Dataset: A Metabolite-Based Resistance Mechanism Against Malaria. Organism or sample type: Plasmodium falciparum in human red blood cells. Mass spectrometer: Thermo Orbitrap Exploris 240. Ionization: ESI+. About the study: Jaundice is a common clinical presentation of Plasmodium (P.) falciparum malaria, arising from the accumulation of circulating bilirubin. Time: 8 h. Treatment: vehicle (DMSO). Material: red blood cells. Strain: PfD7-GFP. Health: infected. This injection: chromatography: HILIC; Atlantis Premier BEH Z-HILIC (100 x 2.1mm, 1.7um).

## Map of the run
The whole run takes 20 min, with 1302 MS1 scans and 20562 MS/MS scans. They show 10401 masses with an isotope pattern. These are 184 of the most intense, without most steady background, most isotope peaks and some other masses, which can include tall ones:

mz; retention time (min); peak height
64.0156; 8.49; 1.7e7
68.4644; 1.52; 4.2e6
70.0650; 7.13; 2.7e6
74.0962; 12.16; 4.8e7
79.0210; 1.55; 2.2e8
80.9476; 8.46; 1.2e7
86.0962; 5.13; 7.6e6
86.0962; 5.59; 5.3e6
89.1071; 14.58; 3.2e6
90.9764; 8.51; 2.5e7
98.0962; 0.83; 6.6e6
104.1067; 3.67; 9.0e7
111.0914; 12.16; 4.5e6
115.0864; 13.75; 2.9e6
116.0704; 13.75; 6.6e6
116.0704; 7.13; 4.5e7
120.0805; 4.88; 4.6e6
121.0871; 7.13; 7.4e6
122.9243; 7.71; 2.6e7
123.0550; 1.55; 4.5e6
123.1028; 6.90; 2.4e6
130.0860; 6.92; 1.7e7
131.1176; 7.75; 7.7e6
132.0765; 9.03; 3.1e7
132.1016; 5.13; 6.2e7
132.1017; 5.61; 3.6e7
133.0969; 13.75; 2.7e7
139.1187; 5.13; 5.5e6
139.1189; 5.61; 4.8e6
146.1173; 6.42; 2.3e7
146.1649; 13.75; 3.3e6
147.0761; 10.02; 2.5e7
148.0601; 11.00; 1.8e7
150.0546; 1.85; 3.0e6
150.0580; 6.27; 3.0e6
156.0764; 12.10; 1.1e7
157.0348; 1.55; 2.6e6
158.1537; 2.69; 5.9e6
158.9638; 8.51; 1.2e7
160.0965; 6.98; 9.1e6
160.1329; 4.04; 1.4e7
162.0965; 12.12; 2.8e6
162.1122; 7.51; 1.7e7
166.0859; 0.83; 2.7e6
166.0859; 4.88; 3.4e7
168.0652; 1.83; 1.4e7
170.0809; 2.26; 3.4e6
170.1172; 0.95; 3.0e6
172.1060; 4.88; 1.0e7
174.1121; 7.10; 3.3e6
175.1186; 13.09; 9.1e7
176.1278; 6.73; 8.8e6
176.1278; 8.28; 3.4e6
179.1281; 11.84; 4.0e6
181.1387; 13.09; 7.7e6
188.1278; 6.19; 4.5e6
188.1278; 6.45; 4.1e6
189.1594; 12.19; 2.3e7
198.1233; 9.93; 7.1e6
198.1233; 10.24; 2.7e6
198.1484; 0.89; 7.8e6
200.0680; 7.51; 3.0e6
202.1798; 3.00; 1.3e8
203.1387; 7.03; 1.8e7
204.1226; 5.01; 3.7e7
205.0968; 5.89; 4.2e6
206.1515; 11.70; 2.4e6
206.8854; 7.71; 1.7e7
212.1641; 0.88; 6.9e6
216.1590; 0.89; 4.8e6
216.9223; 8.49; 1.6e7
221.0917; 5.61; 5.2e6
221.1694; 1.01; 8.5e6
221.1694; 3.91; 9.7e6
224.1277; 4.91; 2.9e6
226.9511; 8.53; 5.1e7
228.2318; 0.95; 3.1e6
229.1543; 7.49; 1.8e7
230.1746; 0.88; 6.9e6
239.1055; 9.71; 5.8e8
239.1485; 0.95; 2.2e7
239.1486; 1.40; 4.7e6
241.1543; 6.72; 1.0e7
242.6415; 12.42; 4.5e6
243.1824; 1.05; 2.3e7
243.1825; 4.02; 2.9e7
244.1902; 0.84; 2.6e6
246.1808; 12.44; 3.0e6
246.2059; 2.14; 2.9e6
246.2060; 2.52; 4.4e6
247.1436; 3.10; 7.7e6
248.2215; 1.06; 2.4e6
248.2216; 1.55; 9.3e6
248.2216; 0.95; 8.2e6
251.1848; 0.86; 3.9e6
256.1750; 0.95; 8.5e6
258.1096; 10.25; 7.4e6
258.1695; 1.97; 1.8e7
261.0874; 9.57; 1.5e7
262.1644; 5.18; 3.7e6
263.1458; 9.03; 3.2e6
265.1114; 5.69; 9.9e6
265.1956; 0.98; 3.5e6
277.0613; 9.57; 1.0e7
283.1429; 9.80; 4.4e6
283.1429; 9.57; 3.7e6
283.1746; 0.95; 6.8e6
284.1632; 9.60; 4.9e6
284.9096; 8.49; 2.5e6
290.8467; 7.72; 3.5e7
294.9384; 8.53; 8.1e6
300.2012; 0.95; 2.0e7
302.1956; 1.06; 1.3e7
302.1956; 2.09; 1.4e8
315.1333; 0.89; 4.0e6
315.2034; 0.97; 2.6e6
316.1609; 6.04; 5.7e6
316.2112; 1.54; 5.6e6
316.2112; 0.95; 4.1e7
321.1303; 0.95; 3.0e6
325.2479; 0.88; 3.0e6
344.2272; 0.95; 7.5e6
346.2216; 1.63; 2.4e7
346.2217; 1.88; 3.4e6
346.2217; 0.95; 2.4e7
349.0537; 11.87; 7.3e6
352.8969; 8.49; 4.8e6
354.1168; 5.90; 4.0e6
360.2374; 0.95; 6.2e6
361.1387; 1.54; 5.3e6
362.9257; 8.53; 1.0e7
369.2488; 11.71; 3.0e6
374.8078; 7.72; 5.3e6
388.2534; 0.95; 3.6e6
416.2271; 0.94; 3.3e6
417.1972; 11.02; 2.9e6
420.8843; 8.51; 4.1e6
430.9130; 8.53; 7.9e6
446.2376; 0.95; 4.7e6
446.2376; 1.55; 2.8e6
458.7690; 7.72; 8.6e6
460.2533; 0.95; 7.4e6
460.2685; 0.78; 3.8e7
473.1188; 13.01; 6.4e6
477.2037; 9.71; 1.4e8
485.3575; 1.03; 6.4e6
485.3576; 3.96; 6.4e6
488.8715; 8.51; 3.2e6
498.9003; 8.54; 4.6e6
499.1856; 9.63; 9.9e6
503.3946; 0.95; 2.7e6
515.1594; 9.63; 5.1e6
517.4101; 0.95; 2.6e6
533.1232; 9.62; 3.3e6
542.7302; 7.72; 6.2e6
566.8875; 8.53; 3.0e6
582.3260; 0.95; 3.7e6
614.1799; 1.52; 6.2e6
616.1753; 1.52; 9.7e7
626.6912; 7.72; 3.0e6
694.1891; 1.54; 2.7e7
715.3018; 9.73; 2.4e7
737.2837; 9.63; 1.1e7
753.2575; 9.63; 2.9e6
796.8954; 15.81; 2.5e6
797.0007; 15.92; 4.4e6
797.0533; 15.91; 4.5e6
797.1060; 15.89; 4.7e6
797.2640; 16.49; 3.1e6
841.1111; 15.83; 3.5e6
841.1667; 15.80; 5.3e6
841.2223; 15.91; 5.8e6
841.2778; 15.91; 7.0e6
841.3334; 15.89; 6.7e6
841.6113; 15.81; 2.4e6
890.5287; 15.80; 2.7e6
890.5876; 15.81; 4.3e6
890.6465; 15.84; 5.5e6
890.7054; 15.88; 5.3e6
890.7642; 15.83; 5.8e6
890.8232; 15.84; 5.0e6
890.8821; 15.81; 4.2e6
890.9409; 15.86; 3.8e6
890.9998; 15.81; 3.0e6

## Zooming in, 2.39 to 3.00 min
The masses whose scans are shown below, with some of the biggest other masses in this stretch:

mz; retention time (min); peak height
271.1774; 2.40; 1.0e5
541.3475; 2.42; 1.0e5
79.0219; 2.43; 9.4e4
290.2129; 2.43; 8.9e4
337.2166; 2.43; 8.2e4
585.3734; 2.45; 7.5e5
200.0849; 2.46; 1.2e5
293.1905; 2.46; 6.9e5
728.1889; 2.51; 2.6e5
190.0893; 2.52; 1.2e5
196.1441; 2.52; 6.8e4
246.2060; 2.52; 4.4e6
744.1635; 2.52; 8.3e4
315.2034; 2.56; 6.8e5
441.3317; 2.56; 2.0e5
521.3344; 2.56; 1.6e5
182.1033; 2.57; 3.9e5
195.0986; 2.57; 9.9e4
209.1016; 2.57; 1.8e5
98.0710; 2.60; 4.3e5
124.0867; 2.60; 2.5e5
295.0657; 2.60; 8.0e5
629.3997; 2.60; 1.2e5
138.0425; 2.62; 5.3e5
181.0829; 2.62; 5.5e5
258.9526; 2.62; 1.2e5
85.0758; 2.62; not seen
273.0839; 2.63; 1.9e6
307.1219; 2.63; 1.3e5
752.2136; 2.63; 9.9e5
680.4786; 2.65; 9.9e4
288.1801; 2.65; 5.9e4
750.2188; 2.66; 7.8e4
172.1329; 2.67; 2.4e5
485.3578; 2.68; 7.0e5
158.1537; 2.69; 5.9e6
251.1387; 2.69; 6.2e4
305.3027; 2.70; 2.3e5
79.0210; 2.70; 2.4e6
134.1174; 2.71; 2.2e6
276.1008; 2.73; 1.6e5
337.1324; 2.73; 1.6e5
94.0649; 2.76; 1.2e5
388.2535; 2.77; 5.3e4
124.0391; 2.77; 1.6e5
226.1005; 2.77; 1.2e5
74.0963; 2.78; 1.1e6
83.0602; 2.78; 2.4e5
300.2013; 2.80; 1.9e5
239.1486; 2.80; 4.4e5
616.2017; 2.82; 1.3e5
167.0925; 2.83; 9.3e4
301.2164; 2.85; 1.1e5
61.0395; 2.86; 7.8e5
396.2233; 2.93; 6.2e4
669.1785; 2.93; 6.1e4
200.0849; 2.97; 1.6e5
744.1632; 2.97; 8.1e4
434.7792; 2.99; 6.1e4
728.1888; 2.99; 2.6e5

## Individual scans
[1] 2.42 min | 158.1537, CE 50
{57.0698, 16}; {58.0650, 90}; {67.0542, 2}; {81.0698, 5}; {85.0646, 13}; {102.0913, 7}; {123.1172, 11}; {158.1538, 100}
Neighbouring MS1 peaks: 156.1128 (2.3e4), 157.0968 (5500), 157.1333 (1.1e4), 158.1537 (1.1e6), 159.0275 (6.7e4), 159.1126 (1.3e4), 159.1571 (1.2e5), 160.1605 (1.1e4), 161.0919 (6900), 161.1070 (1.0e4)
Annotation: Likely 2,2,6,6-Tetramethyl-4-piperidinol, CC1(C)CC(O)CC(C)(C)N1 (C9H19NO, [M+H]+). Confidence 0.77.
Assigned peaks:
- 57.0698 = C4H9+
- 58.0650 = C3H8N+
- 81.0698 = C6H9+
- 85.0646 = C5H9O+ loss of C4H11N
- 102.0913 = C5H12NO+ loss of C4H8
- 123.1172 = C9H15+ loss of H2O + NH3
- 158.1538 = C9H20NO+ (precursor)
Structure candidates for C9H19NO [M+H]+, most likely first:
- 2,2,6,6-Tetramethyl-4-piperidinol, CC1(C)CC(O)CC(C)(C)N1, p=0.77
- not listed, p=0.23

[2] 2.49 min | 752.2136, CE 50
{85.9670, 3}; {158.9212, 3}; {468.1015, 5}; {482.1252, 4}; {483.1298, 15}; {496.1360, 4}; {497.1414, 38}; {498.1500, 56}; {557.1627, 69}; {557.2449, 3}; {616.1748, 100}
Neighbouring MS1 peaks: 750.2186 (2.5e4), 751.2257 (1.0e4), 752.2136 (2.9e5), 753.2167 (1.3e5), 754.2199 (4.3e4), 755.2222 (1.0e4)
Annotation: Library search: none. Formula candidates: C32H38N3O18+ 0.22.

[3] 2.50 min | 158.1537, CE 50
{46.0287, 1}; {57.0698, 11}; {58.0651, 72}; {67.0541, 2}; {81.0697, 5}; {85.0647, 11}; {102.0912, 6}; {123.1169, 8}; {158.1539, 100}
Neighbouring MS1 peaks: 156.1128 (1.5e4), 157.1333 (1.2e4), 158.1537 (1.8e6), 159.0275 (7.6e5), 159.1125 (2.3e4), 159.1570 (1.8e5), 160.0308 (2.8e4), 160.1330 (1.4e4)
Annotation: Likely 2,2,6,6-Tetramethyl-4-piperidinol, CC1(C)CC(O)CC(C)(C)N1 (C9H19NO, [M+H]+). Confidence 0.76.
Assigned peaks:
- 57.0698 = C4H9+
- 58.0651 = C3H8N+
- 81.0697 = C6H9+
- 85.0647 = C5H9O+ loss of C4H11N
- 102.0912 = C5H12NO+ loss of C4H8
- 123.1169 = C9H15+ loss of H2O + NH3
- 158.1539 = C9H20NO+ (precursor)
Structure candidates for C9H19NO [M+H]+, most likely first:
- 2,2,6,6-Tetramethyl-4-piperidinol, CC1(C)CC(O)CC(C)(C)N1, p=0.76
- not listed, p=0.24

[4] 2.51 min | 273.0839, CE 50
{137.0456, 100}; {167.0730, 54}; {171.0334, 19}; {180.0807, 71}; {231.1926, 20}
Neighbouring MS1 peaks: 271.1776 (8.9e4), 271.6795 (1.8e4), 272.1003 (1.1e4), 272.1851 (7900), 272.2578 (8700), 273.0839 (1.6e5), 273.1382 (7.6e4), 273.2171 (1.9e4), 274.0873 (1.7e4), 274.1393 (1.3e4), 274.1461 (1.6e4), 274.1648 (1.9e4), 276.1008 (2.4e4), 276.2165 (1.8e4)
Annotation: Ion formula probably C10H9N8O2+. This scan alone may not settle the call. Much of the strong signal is not assigned to this ion.

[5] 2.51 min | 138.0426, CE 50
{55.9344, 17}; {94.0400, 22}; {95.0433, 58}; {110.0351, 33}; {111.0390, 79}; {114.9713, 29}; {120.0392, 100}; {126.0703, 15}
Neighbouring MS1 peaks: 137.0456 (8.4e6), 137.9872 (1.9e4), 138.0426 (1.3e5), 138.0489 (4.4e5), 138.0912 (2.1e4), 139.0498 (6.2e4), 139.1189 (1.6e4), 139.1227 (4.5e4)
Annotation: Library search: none. No confident formula. Fragments with one fitting formula: 110.0351 C4H4N3O+, 94.0400 C4H4N3+. The spectrum may be mixed.

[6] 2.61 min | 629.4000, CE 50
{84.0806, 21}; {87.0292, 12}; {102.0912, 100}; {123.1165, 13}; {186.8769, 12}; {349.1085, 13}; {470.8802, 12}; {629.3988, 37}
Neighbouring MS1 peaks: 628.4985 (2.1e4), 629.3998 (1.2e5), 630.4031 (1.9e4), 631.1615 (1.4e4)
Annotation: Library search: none. Formula candidates: C32H57N2O10+ 0.48. Fragments with one fitting formula: 123.1165 C9H15+, 102.0912 C5H12NO+, 84.0806 C5H10N+.

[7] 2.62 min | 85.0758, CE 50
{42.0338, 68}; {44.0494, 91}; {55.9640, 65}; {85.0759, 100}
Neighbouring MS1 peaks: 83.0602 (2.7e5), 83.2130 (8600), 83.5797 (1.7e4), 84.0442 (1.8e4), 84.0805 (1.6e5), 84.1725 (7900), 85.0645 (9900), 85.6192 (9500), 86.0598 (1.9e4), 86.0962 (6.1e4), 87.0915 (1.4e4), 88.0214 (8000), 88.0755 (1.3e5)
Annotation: Composition C4H9N2+; not identified further. Confidence 0.97.
Assigned peaks:
- 42.0338 = C2H4N+ loss of C2H5N
- 44.0494 = C2H6N+ loss of C2H3N
- 85.0759 = C4H9N2+ (precursor)

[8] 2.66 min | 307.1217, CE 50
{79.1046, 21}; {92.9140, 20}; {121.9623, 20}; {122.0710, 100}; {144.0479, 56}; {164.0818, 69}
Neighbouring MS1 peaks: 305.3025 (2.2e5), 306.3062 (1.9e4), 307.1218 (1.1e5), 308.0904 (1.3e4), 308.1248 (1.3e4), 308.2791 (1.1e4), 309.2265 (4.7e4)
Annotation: Ion C14H19N4O2S+, likely [M]+ of C14H19N4O2S; structure open. Confidence 0.96. Class: Diazines.
Assigned peaks:
- 122.0710 = C6H8N3+
- 144.0479 = C6H10NOS+
- 164.0818 = C8H10N3O+
Structure candidates for C14H19N4O2S [M]+, most likely first:
- CC(=O)Nc1nc(C)ncc1C[n+]1csc(CCO)c1C (in silico), p=0.20
- CC(=O)OCCc1sc[n+](Cc2cnc(C)nc2N)c1C, p=0.09
- CC(=O)Nc1ccc(C[n+]2csc(CCO)c2C)c(N)n1, p=0.03
- not listed, p=0.68

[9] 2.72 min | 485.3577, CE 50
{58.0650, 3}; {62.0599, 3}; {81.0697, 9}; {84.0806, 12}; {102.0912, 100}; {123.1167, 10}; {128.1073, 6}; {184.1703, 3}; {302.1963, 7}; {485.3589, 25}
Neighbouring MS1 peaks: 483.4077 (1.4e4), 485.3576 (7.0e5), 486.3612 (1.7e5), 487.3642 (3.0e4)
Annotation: Composition C26H49N2O6+; not identified further. Confidence 0.99. Class: Piperidines.
Assigned peaks:
- 81.0697 = C6H9+
- 84.0806 = C5H10N+
- 102.0912 = C5H12NO+
- 123.1167 = C9H15+
- 128.1073 = C7H14NO+
- 302.1963 = C15H28NO5+
- 485.3589 = C26H49N2O6+ (precursor)

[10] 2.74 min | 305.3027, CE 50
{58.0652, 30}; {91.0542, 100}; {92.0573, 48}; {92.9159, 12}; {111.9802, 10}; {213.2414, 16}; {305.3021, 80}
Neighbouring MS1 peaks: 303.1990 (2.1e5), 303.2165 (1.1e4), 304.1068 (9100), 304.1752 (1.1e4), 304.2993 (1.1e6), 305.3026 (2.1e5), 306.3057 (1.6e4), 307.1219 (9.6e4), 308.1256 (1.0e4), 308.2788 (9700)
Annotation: [M]+ of C21H38N: Benzododecinium, CCCCCCCCCCCC[N+](C)(C)Cc1ccccc1, or an isomer much like it. Confidence 0.90. Class: Benzene and substituted derivatives. The selected precursor is its M+1 isotope peak.

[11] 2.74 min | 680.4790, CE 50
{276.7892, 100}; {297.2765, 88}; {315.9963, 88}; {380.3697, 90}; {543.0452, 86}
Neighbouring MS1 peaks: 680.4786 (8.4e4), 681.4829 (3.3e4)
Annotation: Ion formula probably C42H67NO4P+. Another ion of the same compound would help confirm this. Much of the strong signal is not assigned to this ion.

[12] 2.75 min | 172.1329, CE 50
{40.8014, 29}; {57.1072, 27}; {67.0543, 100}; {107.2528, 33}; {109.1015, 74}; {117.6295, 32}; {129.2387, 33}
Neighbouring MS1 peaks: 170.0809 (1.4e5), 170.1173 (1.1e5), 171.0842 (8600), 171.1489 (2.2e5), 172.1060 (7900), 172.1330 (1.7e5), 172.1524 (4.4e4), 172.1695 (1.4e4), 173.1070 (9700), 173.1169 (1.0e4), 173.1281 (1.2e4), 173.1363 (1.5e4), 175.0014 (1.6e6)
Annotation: Composition C9H18NO2+; not identified further. Confidence 1.00.
Assigned peaks:
- 67.0543 = C5H7+
- 109.1015 = C8H13+ loss of CH5NO2

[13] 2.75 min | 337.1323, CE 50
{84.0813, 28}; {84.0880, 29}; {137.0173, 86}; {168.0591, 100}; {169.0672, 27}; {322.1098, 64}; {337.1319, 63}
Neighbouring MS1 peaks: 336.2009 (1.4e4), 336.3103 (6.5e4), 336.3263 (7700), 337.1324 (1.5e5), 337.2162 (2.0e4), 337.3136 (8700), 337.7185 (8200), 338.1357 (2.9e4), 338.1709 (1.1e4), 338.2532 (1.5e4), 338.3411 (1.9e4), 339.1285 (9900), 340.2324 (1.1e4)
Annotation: Ion formula probably C15H21N4O3S+. Confidence 0.69.
Assigned peaks:
- 84.0813 = C5H10N+
- 137.0173 = C6H5N2S+
- 168.0591 = C7H10N3S+
- 169.0672 = C9H13OS+
- 322.1098 = C14H18N4O3S+•
- 337.1319 = C15H21N4O3S+ (precursor)

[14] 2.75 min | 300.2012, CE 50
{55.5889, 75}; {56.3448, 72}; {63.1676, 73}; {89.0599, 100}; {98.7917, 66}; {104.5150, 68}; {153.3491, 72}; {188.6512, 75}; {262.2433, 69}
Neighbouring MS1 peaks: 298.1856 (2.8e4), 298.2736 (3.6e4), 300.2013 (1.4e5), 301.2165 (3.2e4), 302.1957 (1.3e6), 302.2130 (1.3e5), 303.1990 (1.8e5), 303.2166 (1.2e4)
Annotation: Composition C12H30NO7+; not identified further. Another ion of the same compound would help confirm this. Much of the strong signal is not assigned to this ion.

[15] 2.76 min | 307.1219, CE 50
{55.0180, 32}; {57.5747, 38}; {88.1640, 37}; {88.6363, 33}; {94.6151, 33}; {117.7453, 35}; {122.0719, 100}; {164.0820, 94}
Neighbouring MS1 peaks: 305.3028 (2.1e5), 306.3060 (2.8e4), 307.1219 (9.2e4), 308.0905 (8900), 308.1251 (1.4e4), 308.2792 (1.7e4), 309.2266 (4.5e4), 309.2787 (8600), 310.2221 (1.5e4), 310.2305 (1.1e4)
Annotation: Ion formula probably C14H19N4O2S+. Confidence 0.61.
Assigned peaks:
- 55.0180 = C3H3O+
- 122.0719 = C6H8N3+
- 164.0820 = C8H10N3O+

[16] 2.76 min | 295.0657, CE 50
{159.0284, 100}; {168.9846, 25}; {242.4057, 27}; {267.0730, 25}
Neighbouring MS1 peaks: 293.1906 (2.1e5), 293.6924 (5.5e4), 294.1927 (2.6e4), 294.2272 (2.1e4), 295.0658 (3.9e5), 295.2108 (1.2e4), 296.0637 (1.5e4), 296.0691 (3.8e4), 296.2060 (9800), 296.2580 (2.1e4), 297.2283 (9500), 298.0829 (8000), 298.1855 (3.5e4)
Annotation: Ion formula probably C10H8N8NaO2+. Another ion of the same compound would help confirm this. Confidence 0.87.
Assigned peaks:
- 159.0284 = C5H4N4NaO+

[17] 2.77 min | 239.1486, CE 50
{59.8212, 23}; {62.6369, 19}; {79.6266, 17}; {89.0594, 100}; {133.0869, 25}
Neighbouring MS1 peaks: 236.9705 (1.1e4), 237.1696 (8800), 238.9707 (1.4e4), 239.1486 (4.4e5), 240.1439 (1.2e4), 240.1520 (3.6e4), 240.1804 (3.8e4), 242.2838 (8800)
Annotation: Composition C10H23O6+; not identified further. This scan alone may not settle the call. Confidence 0.96.
Assigned peaks:
- 89.0594 = C4H9O2+
Structure candidates for C10H22O6 [M+H]+, most likely first:
- pentaethylene glycol, OCCOCCOCCOCCOCCO, p=0.43
- not listed, p=0.57

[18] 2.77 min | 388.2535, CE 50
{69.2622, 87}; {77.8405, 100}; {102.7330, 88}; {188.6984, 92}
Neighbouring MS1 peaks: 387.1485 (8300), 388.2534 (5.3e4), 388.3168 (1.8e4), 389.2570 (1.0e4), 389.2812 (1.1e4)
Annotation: Ion formula probably C16H38NO9+. This scan alone may not settle the call. Much of the strong signal is not assigned to this ion.

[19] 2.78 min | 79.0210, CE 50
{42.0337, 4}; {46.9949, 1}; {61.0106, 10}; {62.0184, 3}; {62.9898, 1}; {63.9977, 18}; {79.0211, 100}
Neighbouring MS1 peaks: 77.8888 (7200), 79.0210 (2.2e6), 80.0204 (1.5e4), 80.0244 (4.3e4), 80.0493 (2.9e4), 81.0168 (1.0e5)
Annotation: Likely Dimethyl sulfoxide, C[S+](C)[O-] (C2H6OS, [M+H]+). Confidence 0.77.
Assigned peaks:
- 61.0106 = C2H5S+ loss of H2O
- 62.9898 = CH3OS+ loss of CH4
- 79.0211 = C2H7OS+ (precursor)
Structure candidates for C2H6OS [M+H]+, most likely first:
- Dimethyl sulfoxide, C[S+](C)[O-], p=0.77
- not listed, p=0.23

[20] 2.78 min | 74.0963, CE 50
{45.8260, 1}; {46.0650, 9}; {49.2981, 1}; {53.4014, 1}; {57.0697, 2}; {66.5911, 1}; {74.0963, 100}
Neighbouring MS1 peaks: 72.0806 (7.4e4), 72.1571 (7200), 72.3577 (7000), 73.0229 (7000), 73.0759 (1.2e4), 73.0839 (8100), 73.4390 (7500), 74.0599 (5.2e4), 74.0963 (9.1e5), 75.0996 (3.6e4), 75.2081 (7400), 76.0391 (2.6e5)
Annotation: Composition C4H12N+; not identified further. Confidence 1.00. Class: Organonitrogen compounds. Possibly formed in the source.
Assigned peaks:
- 46.0650 = C2H8N+ loss of C2H4
- 57.0697 = C4H9+ loss of NH3
- 74.0963 = C4H12N+ (precursor)

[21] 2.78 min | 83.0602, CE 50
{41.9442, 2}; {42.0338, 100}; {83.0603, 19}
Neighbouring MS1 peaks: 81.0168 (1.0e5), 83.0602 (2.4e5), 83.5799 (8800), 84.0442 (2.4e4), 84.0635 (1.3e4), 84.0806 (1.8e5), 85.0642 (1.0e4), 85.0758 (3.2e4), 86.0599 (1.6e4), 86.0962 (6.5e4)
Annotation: Composition C4H7N2+; not identified further. This scan alone may not settle the call. Confidence 0.98.
Assigned peaks:
- 42.0338 = C2H4N+ loss of C2H3N
- 83.0603 = C4H7N2+ (precursor)

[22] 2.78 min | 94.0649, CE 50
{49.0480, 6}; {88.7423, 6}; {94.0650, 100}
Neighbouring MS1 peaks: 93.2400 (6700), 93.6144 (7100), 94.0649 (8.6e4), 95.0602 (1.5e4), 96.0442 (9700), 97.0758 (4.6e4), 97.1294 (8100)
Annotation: Ion formula probably C6H8N+. Another ion of the same compound would help confirm this.

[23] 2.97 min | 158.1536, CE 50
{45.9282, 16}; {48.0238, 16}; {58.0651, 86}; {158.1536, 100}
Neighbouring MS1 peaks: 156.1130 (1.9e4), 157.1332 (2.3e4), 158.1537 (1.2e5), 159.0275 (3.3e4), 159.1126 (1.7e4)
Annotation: Ion C9H20NO+, likely [M+H]+ of C9H19NO; structure open. Confidence 0.79.
Assigned peaks:
- 58.0651 = C3H8N+
- 158.1536 = C9H20NO+ (precursor)
Structure candidates for C9H19NO [M+H]+, most likely first:
- 2,2,6,6-Tetramethyl-4-piperidinol, CC1(C)CC(O)CC(C)(C)N1, p=0.28
- not listed, p=0.72

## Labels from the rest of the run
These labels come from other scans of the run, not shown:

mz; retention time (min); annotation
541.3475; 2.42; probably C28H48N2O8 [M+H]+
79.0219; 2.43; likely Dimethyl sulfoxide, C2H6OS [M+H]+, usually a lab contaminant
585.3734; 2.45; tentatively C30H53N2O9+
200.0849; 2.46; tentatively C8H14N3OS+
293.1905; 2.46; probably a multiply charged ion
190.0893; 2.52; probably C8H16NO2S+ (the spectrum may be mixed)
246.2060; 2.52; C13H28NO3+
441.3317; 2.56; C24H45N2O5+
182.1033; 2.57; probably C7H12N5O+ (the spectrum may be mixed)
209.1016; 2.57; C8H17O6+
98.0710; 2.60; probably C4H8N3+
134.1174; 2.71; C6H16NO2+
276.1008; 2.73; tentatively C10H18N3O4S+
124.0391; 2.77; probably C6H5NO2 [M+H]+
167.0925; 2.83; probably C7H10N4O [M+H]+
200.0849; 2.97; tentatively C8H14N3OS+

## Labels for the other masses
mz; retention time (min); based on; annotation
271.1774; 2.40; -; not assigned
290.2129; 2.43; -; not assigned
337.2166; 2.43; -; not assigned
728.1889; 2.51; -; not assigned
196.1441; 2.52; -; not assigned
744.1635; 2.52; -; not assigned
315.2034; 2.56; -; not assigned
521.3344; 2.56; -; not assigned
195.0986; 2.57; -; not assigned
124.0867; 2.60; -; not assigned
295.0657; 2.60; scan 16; tentatively C10H8N8NaO2+
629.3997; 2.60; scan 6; not assigned
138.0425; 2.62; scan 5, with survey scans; probably an isotope peak of 137.0455
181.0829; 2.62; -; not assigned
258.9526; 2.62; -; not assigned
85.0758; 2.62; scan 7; C4H9N2+ (not in the survey scan, so doubtful)
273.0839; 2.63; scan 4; tentatively C10H9N8O2+ (the spectrum may be mixed)
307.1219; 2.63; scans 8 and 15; probably C14H19N4O2S [M]+
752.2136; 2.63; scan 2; not assigned
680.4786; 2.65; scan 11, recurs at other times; tentatively C42H67NO4P+ (the spectrum may be mixed) (perhaps background, or a peak's tail)
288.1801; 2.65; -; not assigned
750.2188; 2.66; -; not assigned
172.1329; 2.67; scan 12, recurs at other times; C9H18NO2+ (perhaps background, or a peak's tail)
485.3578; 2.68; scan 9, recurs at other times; C26H49N2O6+ (perhaps background, or a peak's tail)
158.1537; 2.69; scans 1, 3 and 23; likely 2,2,6,6-Tetramethyl-4-piperidinol, C9H19NO [M+H]+, usually a lab contaminant
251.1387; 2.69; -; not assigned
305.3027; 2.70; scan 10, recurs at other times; perhaps an isotope peak of C21H38N+ (perhaps background, or a peak's tail)
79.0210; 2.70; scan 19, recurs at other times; likely Dimethyl sulfoxide, C2H6OS [M+H]+, usually a lab contaminant (perhaps background, or a peak's tail)
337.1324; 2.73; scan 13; tentatively C15H21N4O3S+
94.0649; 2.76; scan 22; tentatively C6H8N+
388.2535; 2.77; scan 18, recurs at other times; tentatively C16H38NO9+ (the spectrum may be mixed) (perhaps background, or a peak's tail)
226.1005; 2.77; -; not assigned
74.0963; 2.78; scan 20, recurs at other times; C4H12N+ (perhaps background, or a peak's tail)
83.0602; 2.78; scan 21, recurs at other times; probably C4H7N2+ (perhaps background, or a peak's tail)
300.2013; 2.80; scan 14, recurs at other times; probably C12H30NO7+ (the spectrum may be mixed) (perhaps background, or a peak's tail)
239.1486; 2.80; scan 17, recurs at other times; probably C10H23O6+ (perhaps background, or a peak's tail)
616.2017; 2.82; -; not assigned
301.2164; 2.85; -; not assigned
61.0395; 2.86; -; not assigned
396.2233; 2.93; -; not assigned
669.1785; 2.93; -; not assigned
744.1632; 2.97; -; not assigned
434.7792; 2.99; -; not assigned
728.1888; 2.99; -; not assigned